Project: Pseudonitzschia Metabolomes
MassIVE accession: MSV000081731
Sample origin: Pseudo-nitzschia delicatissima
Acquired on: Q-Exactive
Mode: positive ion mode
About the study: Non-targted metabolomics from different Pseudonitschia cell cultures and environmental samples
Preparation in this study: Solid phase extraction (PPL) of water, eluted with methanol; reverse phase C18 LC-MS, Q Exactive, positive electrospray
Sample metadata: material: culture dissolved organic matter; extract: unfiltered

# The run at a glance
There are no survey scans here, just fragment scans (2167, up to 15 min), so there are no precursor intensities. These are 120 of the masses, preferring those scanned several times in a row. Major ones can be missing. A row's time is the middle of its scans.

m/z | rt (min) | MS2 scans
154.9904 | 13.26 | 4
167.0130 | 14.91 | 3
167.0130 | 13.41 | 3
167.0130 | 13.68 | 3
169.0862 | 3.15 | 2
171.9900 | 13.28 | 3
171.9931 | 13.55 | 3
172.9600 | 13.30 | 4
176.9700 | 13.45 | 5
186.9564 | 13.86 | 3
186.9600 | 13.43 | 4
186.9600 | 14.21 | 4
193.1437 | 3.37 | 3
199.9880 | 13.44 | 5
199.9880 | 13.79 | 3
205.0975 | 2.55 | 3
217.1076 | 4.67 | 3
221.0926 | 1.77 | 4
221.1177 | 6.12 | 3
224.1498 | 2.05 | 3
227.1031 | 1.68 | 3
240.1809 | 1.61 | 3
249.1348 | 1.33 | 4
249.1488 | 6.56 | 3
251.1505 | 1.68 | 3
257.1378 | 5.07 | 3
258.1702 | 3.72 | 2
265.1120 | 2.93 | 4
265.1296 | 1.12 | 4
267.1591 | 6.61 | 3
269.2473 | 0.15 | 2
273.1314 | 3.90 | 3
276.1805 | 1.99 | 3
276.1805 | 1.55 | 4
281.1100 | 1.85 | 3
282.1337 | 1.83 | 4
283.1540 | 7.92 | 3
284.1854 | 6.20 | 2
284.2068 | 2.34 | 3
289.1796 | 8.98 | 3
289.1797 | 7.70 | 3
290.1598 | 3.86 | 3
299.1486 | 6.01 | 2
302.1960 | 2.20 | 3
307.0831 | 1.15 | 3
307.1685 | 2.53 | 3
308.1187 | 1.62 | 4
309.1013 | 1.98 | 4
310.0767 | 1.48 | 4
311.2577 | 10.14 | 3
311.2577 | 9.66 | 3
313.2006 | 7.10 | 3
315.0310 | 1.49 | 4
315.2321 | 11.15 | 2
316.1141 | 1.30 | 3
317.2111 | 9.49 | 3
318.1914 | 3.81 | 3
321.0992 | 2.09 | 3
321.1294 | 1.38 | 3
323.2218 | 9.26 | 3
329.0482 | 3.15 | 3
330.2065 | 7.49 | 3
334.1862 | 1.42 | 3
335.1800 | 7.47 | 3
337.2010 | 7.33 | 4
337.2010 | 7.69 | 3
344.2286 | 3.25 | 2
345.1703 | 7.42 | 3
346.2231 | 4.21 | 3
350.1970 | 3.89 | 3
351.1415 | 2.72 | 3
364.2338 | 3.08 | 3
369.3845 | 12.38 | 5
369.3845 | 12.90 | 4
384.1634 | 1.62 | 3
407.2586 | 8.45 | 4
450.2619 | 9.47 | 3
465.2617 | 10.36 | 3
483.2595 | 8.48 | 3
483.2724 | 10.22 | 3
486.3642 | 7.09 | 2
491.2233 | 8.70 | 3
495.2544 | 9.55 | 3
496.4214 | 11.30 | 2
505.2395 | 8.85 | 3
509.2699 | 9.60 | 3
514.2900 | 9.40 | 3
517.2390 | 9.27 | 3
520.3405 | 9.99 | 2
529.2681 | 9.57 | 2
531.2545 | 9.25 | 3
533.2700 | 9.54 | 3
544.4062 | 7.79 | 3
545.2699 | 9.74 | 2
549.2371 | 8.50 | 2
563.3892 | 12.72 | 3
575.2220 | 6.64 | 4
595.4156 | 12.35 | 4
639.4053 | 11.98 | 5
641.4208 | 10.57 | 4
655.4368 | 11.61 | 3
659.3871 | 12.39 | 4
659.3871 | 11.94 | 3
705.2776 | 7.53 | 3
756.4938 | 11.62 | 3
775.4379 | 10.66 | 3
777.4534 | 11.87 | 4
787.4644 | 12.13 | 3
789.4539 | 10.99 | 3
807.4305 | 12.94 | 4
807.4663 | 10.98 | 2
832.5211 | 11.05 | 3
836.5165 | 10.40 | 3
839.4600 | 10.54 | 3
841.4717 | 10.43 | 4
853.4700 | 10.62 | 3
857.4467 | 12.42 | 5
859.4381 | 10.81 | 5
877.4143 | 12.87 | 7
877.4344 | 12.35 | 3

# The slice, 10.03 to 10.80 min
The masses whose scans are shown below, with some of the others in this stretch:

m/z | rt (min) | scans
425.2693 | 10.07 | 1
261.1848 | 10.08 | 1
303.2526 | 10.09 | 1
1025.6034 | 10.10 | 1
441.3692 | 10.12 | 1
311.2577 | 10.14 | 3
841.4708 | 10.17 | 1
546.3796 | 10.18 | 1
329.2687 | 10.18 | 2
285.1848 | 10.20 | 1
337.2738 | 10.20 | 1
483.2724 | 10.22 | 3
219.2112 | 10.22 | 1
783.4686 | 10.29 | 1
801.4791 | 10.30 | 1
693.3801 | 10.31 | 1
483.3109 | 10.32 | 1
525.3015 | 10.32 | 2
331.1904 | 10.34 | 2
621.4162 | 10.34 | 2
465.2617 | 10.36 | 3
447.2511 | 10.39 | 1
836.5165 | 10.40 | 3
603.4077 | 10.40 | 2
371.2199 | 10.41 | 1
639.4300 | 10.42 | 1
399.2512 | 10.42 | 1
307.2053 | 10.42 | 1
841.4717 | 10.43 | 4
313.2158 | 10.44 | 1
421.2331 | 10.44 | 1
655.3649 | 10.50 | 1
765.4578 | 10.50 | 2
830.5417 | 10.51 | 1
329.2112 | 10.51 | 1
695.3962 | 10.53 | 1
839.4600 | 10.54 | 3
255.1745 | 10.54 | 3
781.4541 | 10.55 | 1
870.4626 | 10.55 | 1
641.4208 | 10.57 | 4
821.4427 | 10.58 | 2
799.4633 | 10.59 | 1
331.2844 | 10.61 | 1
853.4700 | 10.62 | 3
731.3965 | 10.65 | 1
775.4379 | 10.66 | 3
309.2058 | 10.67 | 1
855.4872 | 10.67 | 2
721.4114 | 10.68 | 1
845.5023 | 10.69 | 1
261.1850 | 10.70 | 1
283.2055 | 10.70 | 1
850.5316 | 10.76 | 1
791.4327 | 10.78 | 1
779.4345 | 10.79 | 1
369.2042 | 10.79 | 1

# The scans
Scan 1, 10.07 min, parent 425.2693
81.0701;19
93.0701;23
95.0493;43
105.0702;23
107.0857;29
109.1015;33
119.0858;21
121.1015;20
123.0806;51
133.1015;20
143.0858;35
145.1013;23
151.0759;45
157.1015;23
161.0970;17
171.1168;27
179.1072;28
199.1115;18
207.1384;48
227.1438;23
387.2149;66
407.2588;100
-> Composition C27H37O4+; not identified further. Estimated probability 0.98.
Assigned peaks:
- 407.2588 C27H35O3+
- 227.1438 C16H19O+
- 207.1384 C13H19O2+
- 199.1115 C14H15O+
- 179.1072 C11H15O2+
- 171.1168 C13H15+
- 161.0970 C11H13O+
- 157.1015 C12H13+
- 151.0759 C9H11O2+
- 145.1013 C11H13+
- 143.0858 C11H11+
- 133.1015 C10H13+
- 123.0806 C8H11O+
- 121.1015 C9H13+
- 119.0858 C9H11+
- 109.1015 C8H13+
- 107.0857 C8H11+
- 105.0702 C8H9+
- 95.0493 C6H7O+
- 93.0701 C7H9+
- 81.0701 C6H9+

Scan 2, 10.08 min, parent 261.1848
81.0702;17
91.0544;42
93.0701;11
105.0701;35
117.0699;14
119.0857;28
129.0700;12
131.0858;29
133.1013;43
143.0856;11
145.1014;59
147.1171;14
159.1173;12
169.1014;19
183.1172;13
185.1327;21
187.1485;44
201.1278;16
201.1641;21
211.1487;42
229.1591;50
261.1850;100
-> Composition C17H25O2+; not identified further. Estimated probability 1.00.
Assigned peaks:
- 261.1850 precursor
- 229.1591 C16H21O+
- 211.1487 C16H19+
- 201.1641 C15H21+
- 201.1278 C14H17O+
- 187.1485 C14H19+
- 185.1327 C14H17+
- 183.1172 C14H15+
- 159.1173 C12H15+
- 147.1171 C11H15+
- 145.1014 C11H13+
- 143.0856 C11H11+
- 133.1013 C10H13+
- 131.0858 C10H11+
- 129.0700 C10H9+
- 119.0857 C9H11+
- 117.0699 C9H9+
- 105.0701 C8H9+
- 93.0701 C7H9+
- 91.0544 C7H7+
- 81.0702 C6H9+

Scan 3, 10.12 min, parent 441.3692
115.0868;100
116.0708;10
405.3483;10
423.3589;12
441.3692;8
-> C25H49N2O4+; most likely C25H48N2O4 as [M+H]+. No structure assigned. Estimated probability 0.94.
Assigned peaks:
- 441.3692 precursor
- 423.3589 C25H47N2O3+
- 405.3483 C25H45N2O2+
- 116.0708 C5H10NO2+
- 115.0868 C5H11N2O+

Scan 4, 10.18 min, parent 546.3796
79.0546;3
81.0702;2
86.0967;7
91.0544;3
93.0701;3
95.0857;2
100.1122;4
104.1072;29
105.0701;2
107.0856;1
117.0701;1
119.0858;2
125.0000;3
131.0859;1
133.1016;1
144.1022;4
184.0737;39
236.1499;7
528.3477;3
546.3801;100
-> [M+H]+ of LDGTS 22:6, C32H51NO6 (rule-based lipid annotation). The chain is known only by its carbons and double bonds.
Assigned peaks:
- 546.3801 precursor
- 236.1499 C10H22NO5+
- 144.1022 C7H14NO2+
- 119.0858 C9H11+
- 105.0701 C8H9+
- 100.1122 C6H14N+
- 95.0857 C7H11+
- 93.0701 C7H9+
- 91.0544 C7H7+
- 81.0702 C6H9+
- 79.0546 C6H7+

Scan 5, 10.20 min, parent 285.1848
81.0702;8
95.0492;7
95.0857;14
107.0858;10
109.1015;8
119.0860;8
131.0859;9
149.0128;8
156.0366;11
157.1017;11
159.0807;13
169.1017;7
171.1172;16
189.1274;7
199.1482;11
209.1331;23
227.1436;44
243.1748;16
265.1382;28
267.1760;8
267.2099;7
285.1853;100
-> Composition C19H25O2+; not identified further. Estimated probability 0.95.
Assigned peaks:
- 285.1853 precursor
- 243.1748 C17H23O+
- 227.1436 C16H19O+
- 209.1331 C16H17+
- 199.1482 C15H19+
- 189.1274 C13H17O+
- 171.1172 C13H15+
- 169.1017 C13H13+
- 159.0807 C11H11O+
- 157.1017 C12H13+
- 131.0859 C10H11+
- 119.0860 C9H11+
- 109.1015 C8H13+
- 107.0858 C8H11+
- 95.0857 C7H11+
- 95.0492 C6H7O+
- 81.0702 C6H9+

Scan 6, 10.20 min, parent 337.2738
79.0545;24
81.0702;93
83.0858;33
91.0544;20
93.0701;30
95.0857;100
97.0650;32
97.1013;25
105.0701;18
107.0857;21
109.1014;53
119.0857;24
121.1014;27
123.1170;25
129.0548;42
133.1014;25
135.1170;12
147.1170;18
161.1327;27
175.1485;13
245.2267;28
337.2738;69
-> Composition C21H37O3+; not identified further. Estimated probability 1.00.
Assigned peaks:
- 337.2738 precursor
- 245.2267 C18H29+
- 175.1485 C13H19+
- 161.1327 C12H17+
- 147.1170 C11H15+
- 135.1170 C10H15+
- 133.1014 C10H13+
- 129.0548 C6H9O3+
- 123.1170 C9H15+
- 121.1014 C9H13+
- 119.0857 C9H11+
- 109.1014 C8H13+
- 107.0857 C8H11+
- 105.0701 C8H9+
- 97.1013 C7H13+
- 97.0650 C6H9O+
- 95.0857 C7H11+
- 93.0701 C7H9+
- 91.0544 C7H7+
- 83.0858 C6H11+
- 81.0702 C6H9+
- 79.0545 C6H7+

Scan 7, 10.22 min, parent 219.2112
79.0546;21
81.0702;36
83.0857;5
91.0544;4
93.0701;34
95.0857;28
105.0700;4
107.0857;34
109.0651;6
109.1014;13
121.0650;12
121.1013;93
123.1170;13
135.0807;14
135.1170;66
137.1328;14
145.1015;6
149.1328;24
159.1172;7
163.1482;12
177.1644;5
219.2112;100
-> Composition C16H27+; not identified further. Possibly formed in the source. Estimated probability 1.00.
Assigned peaks:
- 219.2112 precursor
- 177.1644 C13H21+
- 163.1482 C12H19+
- 149.1328 C11H17+
- 137.1328 C10H17+
- 135.1170 C10H15+
- 123.1170 C9H15+
- 121.1013 C9H13+
- 109.1014 C8H13+
- 107.0857 C8H11+
- 105.0700 C8H9+
- 95.0857 C7H11+
- 93.0701 C7H9+
- 91.0544 C7H7+
- 83.0857 C6H11+
- 81.0702 C6H9+
- 79.0546 C6H7+

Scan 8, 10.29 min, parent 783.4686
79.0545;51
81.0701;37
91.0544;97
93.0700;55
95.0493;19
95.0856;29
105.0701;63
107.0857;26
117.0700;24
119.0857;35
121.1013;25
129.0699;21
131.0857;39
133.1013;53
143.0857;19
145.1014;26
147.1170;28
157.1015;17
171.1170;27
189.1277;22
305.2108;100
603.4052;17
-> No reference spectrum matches. No formula scored well. Precursor loses C6H12O6 to 603.4052. Small ions: 171.1170 C13H15+, 157.1015 C12H13+, 147.1170 C11H15+, 145.1014 C11H13+, 143.0857 C11H11+, 133.1013 C10H13+, 131.0857 C10H11+, 129.0699 C10H9+, 121.1013 C9H13+, 119.0857 C9H11+, 117.0700 C9H9+, 107.0857 C8H11+, 105.0701 C8H9+, 95.0856 C7H11+, 95.0493 C6H7O+, 93.0700 C7H9+, 91.0544 C7H7+, 81.0701 C6H9+, 79.0545 C6H7+. Commonly read as 91.0544 (benzyl or tropylium), though other structures fit.

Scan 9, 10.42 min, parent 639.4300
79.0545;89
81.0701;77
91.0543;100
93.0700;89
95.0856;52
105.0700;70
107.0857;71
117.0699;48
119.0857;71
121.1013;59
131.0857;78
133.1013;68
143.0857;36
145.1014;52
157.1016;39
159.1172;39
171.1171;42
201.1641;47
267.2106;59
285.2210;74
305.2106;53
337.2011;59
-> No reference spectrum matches. Formula candidates: C36H63O7S+ 0.09. Small ions: 171.1171 C13H15+, 159.1172 C12H15+, 157.1016 C12H13+, 145.1014 C11H13+, 143.0857 C11H11+, 133.1013 C10H13+, 131.0857 C10H11+, 121.1013 C9H13+, 119.0857 C9H11+, 117.0699 C9H9+, 107.0857 C8H11+, 105.0700 C8H9+, 95.0856 C7H11+, 93.0700 C7H9+, 91.0543 C7H7+, 81.0701 C6H9+, 79.0545 C6H7+. Commonly read as 91.0543 (benzyl or tropylium), though other structures fit.

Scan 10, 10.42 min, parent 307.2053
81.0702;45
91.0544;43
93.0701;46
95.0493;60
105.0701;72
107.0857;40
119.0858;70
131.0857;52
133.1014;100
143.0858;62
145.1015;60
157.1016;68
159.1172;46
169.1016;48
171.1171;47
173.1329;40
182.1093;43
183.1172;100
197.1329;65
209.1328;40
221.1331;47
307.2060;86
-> Best ion formula, uncertain: C22H27O+. Estimated probability 0.81.
Assigned peaks:
- 307.2060 precursor
- 221.1331 C17H17+
- 209.1328 C16H17+
- 197.1329 C15H17+
- 183.1172 C14H15+
- 182.1093 C14H14+•
- 173.1329 C13H17+
- 171.1171 C13H15+
- 169.1016 C13H13+
- 159.1172 C12H15+
- 157.1016 C12H13+
- 145.1015 C11H13+
- 143.0858 C11H11+
- 133.1014 C10H13+
- 131.0857 C10H11+
- 119.0858 C9H11+
- 107.0857 C8H11+
- 105.0701 C8H9+
- 95.0493 C6H7O+
- 93.0701 C7H9+
- 91.0544 C7H7+
- 81.0702 C6H9+

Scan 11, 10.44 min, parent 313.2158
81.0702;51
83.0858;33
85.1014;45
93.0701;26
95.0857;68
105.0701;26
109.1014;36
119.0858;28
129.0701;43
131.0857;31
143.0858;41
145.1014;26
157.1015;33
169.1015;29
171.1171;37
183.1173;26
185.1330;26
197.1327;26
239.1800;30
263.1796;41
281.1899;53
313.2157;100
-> Composition C21H29O2+; not identified further. Estimated probability 0.96.
Assigned peaks:
- 313.2157 precursor
- 281.1899 C20H25O+
- 263.1796 C20H23+
- 239.1800 C18H23+
- 197.1327 C15H17+
- 185.1330 C14H17+
- 183.1173 C14H15+
- 171.1171 C13H15+
- 169.1015 C13H13+
- 157.1015 C12H13+
- 145.1014 C11H13+
- 143.0858 C11H11+
- 131.0857 C10H11+
- 129.0701 C10H9+
- 119.0858 C9H11+
- 109.1014 C8H13+
- 105.0701 C8H9+
- 95.0857 C7H11+
- 93.0701 C7H9+
- 85.1014 C6H13+
- 83.0858 C6H11+
- 81.0702 C6H9+

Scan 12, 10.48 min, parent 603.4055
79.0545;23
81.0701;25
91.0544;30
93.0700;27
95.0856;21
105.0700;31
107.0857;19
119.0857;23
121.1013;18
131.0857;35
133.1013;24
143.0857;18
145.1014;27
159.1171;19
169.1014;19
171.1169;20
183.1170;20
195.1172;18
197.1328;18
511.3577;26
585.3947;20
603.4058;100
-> Best ion formula, uncertain: C39H55O5+. Another ion of the same compound would help confirm this. Estimated probability 0.61.
Assigned peaks:
- 603.4058 precursor
- 585.3947 C39H53O4+
- 511.3577 C36H47O2+
- 197.1328 C15H17+
- 195.1172 C15H15+
- 183.1170 C14H15+
- 171.1169 C13H15+
- 169.1014 C13H13+
- 159.1171 C12H15+
- 145.1014 C11H13+
- 143.0857 C11H11+
- 133.1013 C10H13+
- 131.0857 C10H11+
- 121.1013 C9H13+
- 119.0857 C9H11+
- 107.0857 C8H11+
- 105.0700 C8H9+
- 95.0856 C7H11+
- 93.0700 C7H9+
- 91.0544 C7H7+
- 81.0701 C6H9+
- 79.0545 C6H7+

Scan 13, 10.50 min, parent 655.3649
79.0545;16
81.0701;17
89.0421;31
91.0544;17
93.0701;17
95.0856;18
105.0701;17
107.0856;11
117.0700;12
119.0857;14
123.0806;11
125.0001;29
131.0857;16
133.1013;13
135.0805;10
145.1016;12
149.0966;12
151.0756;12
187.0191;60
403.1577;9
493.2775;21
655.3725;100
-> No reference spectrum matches. No formula scored well. Small ions: 149.0966 C10H13O+, 145.1016 C11H13+, 135.0805 C9H11O+, 133.1013 C10H13+, 131.0857 C10H11+, 123.0806 C8H11O+, 119.0857 C9H11+, 117.0700 C9H9+, 107.0856 C8H11+, 105.0701 C8H9+, 95.0856 C7H11+, 93.0701 C7H9+, 91.0544 C7H7+, 81.0701 C6H9+, 79.0545 C6H7+. Commonly read as 91.0544 (benzyl or tropylium), though other structures fit.

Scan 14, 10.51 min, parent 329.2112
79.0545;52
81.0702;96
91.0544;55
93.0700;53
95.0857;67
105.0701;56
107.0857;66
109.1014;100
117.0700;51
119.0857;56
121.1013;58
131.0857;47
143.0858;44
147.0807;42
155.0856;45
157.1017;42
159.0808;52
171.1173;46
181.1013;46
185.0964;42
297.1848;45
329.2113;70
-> Composition C21H29O3+; not identified further. Estimated probability 0.99.
Assigned peaks:
- 329.2113 precursor
- 297.1848 C20H25O2+
- 185.0964 C13H13O+
- 181.1013 C14H13+
- 171.1173 C13H15+
- 159.0808 C11H11O+
- 157.1017 C12H13+
- 155.0856 C12H11+
- 147.0807 C10H11O+
- 143.0858 C11H11+
- 131.0857 C10H11+
- 121.1013 C9H13+
- 119.0857 C9H11+
- 117.0700 C9H9+
- 109.1014 C8H13+
- 107.0857 C8H11+
- 105.0701 C8H9+
- 95.0857 C7H11+
- 93.0700 C7H9+
- 91.0544 C7H7+
- 81.0702 C6H9+
- 79.0545 C6H7+

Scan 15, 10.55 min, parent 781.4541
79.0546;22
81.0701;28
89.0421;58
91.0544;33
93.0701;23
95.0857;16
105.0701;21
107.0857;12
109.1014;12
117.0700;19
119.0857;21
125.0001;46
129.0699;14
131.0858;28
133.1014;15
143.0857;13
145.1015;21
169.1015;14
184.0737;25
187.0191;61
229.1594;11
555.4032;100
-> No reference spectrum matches. No formula scored well. Small ions: 169.1015 C13H13+, 145.1015 C11H13+, 143.0857 C11H11+, 133.1014 C10H13+, 131.0858 C10H11+, 129.0699 C10H9+, 119.0857 C9H11+, 117.0700 C9H9+, 109.1014 C8H13+, 107.0857 C8H11+, 105.0701 C8H9+, 95.0857 C7H11+, 93.0701 C7H9+, 91.0544 C7H7+, 81.0701 C6H9+, 79.0546 C6H7+. Commonly read as 91.0544 (benzyl or tropylium), though other structures fit.

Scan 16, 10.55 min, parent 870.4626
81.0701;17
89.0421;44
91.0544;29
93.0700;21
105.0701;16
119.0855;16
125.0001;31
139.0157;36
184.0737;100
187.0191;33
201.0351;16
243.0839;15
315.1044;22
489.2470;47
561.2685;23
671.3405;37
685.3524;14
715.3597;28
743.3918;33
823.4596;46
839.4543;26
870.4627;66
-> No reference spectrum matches. No formula scored well. Small ions: 119.0855 C9H11+, 105.0701 C8H9+, 93.0700 C7H9+, 91.0544 C7H7+, 81.0701 C6H9+. Commonly read as 91.0544 (benzyl or tropylium), though other structures fit.

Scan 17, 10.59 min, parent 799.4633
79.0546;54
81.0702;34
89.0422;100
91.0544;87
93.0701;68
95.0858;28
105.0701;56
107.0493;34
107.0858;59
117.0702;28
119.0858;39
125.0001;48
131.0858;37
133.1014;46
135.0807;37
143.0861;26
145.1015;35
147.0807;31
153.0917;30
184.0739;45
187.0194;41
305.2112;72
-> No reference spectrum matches. No formula scored well. Small ions: 153.0917 C9H13O2+, 145.1015 C11H13+, 143.0861 C11H11+, 135.0807 C9H11O+, 133.1014 C10H13+, 131.0858 C10H11+, 119.0858 C9H11+, 117.0702 C9H9+, 107.0858 C8H11+, 107.0493 C7H7O+, 105.0701 C8H9+, 95.0858 C7H11+, 93.0701 C7H9+, 91.0544 C7H7+, 81.0702 C6H9+, 79.0546 C6H7+. Commonly read as 91.0544 (benzyl or tropylium), though other structures fit.

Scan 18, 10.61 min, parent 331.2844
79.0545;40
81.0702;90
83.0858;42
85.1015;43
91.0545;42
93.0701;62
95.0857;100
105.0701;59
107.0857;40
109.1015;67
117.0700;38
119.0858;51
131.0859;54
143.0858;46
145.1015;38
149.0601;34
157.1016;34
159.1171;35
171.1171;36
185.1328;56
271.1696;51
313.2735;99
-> Best ion formula, uncertain: C19H39O4+. Estimated probability 0.84.
Assigned peaks:
- 313.2735 C19H37O3+
- 159.1171 C12H15+
- 145.1015 C11H13+
- 131.0859 C10H11+
- 119.0858 C9H11+
- 117.0700 C9H9+
- 109.1015 C8H13+
- 107.0857 C8H11+
- 105.0701 C8H9+
- 95.0857 C7H11+
- 93.0701 C7H9+
- 91.0545 C7H7+
- 85.1015 C6H13+
- 83.0858 C6H11+
- 81.0702 C6H9+
- 79.0545 C6H7+

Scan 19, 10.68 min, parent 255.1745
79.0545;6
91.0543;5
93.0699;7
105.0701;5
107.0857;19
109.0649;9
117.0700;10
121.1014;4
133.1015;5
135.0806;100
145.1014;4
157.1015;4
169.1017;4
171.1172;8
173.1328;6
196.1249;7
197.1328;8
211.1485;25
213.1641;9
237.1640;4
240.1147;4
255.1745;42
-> Composition C18H23O+; not identified further. Estimated probability 0.99.
Assigned peaks:
- 255.1745 precursor
- 237.1640 C18H21+
- 213.1641 C16H21+
- 211.1485 C16H19+
- 197.1328 C15H17+
- 173.1328 C13H17+
- 171.1172 C13H15+
- 157.1015 C12H13+
- 135.0806 C9H11O+
- 133.1015 C10H13+
- 121.1014 C9H13+
- 117.0700 C9H9+
- 109.0649 C7H9O+
- 107.0857 C8H11+
- 105.0701 C8H9+
- 93.0699 C7H9+
- 91.0543 C7H7+
- 79.0545 C6H7+

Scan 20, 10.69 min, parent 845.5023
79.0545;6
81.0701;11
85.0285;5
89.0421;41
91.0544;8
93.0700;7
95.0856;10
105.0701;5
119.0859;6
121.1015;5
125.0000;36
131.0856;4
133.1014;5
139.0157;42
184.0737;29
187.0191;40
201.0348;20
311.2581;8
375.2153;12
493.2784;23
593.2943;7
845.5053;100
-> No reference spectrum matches. No formula scored well. Small ions: 133.1014 C10H13+, 131.0856 C10H11+, 121.1015 C9H13+, 119.0859 C9H11+, 105.0701 C8H9+, 95.0856 C7H11+, 93.0700 C7H9+, 91.0544 C7H7+, 85.0285 C4H5O2+, 81.0701 C6H9+, 79.0545 C6H7+. Commonly read as 91.0544 (benzyl or tropylium), though other structures fit.

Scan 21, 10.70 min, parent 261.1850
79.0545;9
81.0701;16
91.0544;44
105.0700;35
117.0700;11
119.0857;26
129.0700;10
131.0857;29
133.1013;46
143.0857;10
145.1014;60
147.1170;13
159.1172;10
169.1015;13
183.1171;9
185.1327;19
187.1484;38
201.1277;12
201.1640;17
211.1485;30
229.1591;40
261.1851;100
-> Composition C17H25O2+; not identified further. Estimated probability 1.00.
Assigned peaks:
- 261.1851 precursor
- 229.1591 C16H21O+
- 211.1485 C16H19+
- 201.1640 C15H21+
- 201.1277 C14H17O+
- 187.1484 C14H19+
- 185.1327 C14H17+
- 183.1171 C14H15+
- 159.1172 C12H15+
- 147.1170 C11H15+
- 145.1014 C11H13+
- 143.0857 C11H11+
- 133.1013 C10H13+
- 131.0857 C10H11+
- 129.0700 C10H9+
- 119.0857 C9H11+
- 117.0700 C9H9+
- 105.0700 C8H9+
- 91.0544 C7H7+
- 81.0701 C6H9+
- 79.0545 C6H7+

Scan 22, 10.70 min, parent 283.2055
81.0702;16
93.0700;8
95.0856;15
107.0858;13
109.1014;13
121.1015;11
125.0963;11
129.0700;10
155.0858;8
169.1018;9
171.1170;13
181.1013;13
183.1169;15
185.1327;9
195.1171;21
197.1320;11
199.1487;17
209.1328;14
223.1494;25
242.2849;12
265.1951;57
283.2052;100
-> Composition C20H27O+; not identified further. Estimated probability 1.00.
Assigned peaks:
- 283.2052 precursor
- 265.1951 C20H25+
- 223.1494 C17H19+
- 209.1328 C16H17+
- 199.1487 C15H19+
- 197.1320 C15H17+
- 195.1171 C15H15+
- 185.1327 C14H17+
- 183.1169 C14H15+
- 181.1013 C14H13+
- 171.1170 C13H15+
- 169.1018 C13H13+
- 155.0858 C12H11+
- 129.0700 C10H9+
- 125.0963 C8H13O+
- 121.1015 C9H13+
- 109.1014 C8H13+
- 107.0858 C8H11+
- 95.0856 C7H11+
- 93.0700 C7H9+
- 81.0702 C6H9+

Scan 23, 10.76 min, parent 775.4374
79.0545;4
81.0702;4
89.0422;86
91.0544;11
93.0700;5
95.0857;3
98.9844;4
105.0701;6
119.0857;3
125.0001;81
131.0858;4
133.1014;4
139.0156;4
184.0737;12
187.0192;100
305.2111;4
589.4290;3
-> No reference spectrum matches. No formula scored well. Small ions: 105.0701 C8H9+, 91.0544 C7H7+.

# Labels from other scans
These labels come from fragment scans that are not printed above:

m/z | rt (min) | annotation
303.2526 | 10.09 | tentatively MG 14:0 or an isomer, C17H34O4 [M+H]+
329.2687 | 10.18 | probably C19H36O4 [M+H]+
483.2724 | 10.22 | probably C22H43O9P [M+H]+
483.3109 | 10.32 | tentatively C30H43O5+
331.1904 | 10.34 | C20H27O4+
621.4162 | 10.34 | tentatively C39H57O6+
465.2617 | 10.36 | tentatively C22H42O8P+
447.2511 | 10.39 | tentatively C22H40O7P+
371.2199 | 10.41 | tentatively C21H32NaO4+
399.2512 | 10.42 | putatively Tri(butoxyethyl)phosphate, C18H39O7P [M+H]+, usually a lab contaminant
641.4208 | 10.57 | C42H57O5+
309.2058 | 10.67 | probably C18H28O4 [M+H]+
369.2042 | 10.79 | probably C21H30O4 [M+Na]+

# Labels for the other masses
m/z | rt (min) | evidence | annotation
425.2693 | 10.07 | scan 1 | C27H37O4+
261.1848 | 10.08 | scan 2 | C17H25O2+
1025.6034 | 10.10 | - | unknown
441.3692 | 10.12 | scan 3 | probably C25H48N2O4 [M+H]+
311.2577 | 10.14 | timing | probably [M+H-H2O]+ of the molecule that gives 329.2687 (C19H36O4)
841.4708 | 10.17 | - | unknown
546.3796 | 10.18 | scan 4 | LDGTS 22:6, C32H51NO6 [M+H]+
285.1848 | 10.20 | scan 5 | C19H25O2+
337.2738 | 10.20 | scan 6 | C21H37O3+
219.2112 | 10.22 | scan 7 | C16H27+
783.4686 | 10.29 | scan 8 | unknown
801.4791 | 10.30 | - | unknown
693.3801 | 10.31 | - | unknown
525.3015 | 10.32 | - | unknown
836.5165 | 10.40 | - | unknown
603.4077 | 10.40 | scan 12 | tentatively C39H55O5+
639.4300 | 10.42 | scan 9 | unknown
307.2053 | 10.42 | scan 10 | tentatively C22H27O+
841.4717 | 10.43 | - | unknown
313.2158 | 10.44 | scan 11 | C21H29O2+
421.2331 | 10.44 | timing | probably [M+Na]+ of the molecule that gives 399.2512 (putatively Tri(butoxyethyl)phosphate), usually a lab contaminant
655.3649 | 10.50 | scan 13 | unknown
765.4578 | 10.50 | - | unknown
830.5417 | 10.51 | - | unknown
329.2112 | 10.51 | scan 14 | C21H29O3+
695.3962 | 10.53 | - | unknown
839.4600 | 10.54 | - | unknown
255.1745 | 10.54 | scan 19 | C18H23O+
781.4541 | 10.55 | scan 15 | unknown
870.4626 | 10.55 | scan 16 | unknown
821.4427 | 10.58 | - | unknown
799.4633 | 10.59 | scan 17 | unknown
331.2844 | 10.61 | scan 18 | tentatively C19H39O4+
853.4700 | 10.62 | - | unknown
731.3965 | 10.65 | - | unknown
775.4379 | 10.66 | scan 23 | unknown
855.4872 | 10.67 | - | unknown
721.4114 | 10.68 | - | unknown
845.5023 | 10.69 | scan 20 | unknown
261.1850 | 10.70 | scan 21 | C17H25O2+
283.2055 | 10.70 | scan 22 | C20H27O+
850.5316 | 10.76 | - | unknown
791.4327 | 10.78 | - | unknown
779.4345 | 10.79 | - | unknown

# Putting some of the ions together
- At 10.18 min, 2 masses probably come from one molecule, C19H36O4: 329.2687 [M+H]+ and 311.2577 [M+H-H2O]+.
- At 10.42 min, 2 masses probably come from one molecule, putatively Tri(butoxyethyl)phosphate (C18H39O7P), usually a lab contaminant: 399.2512 [M+H]+ and 421.2331 [M+Na]+.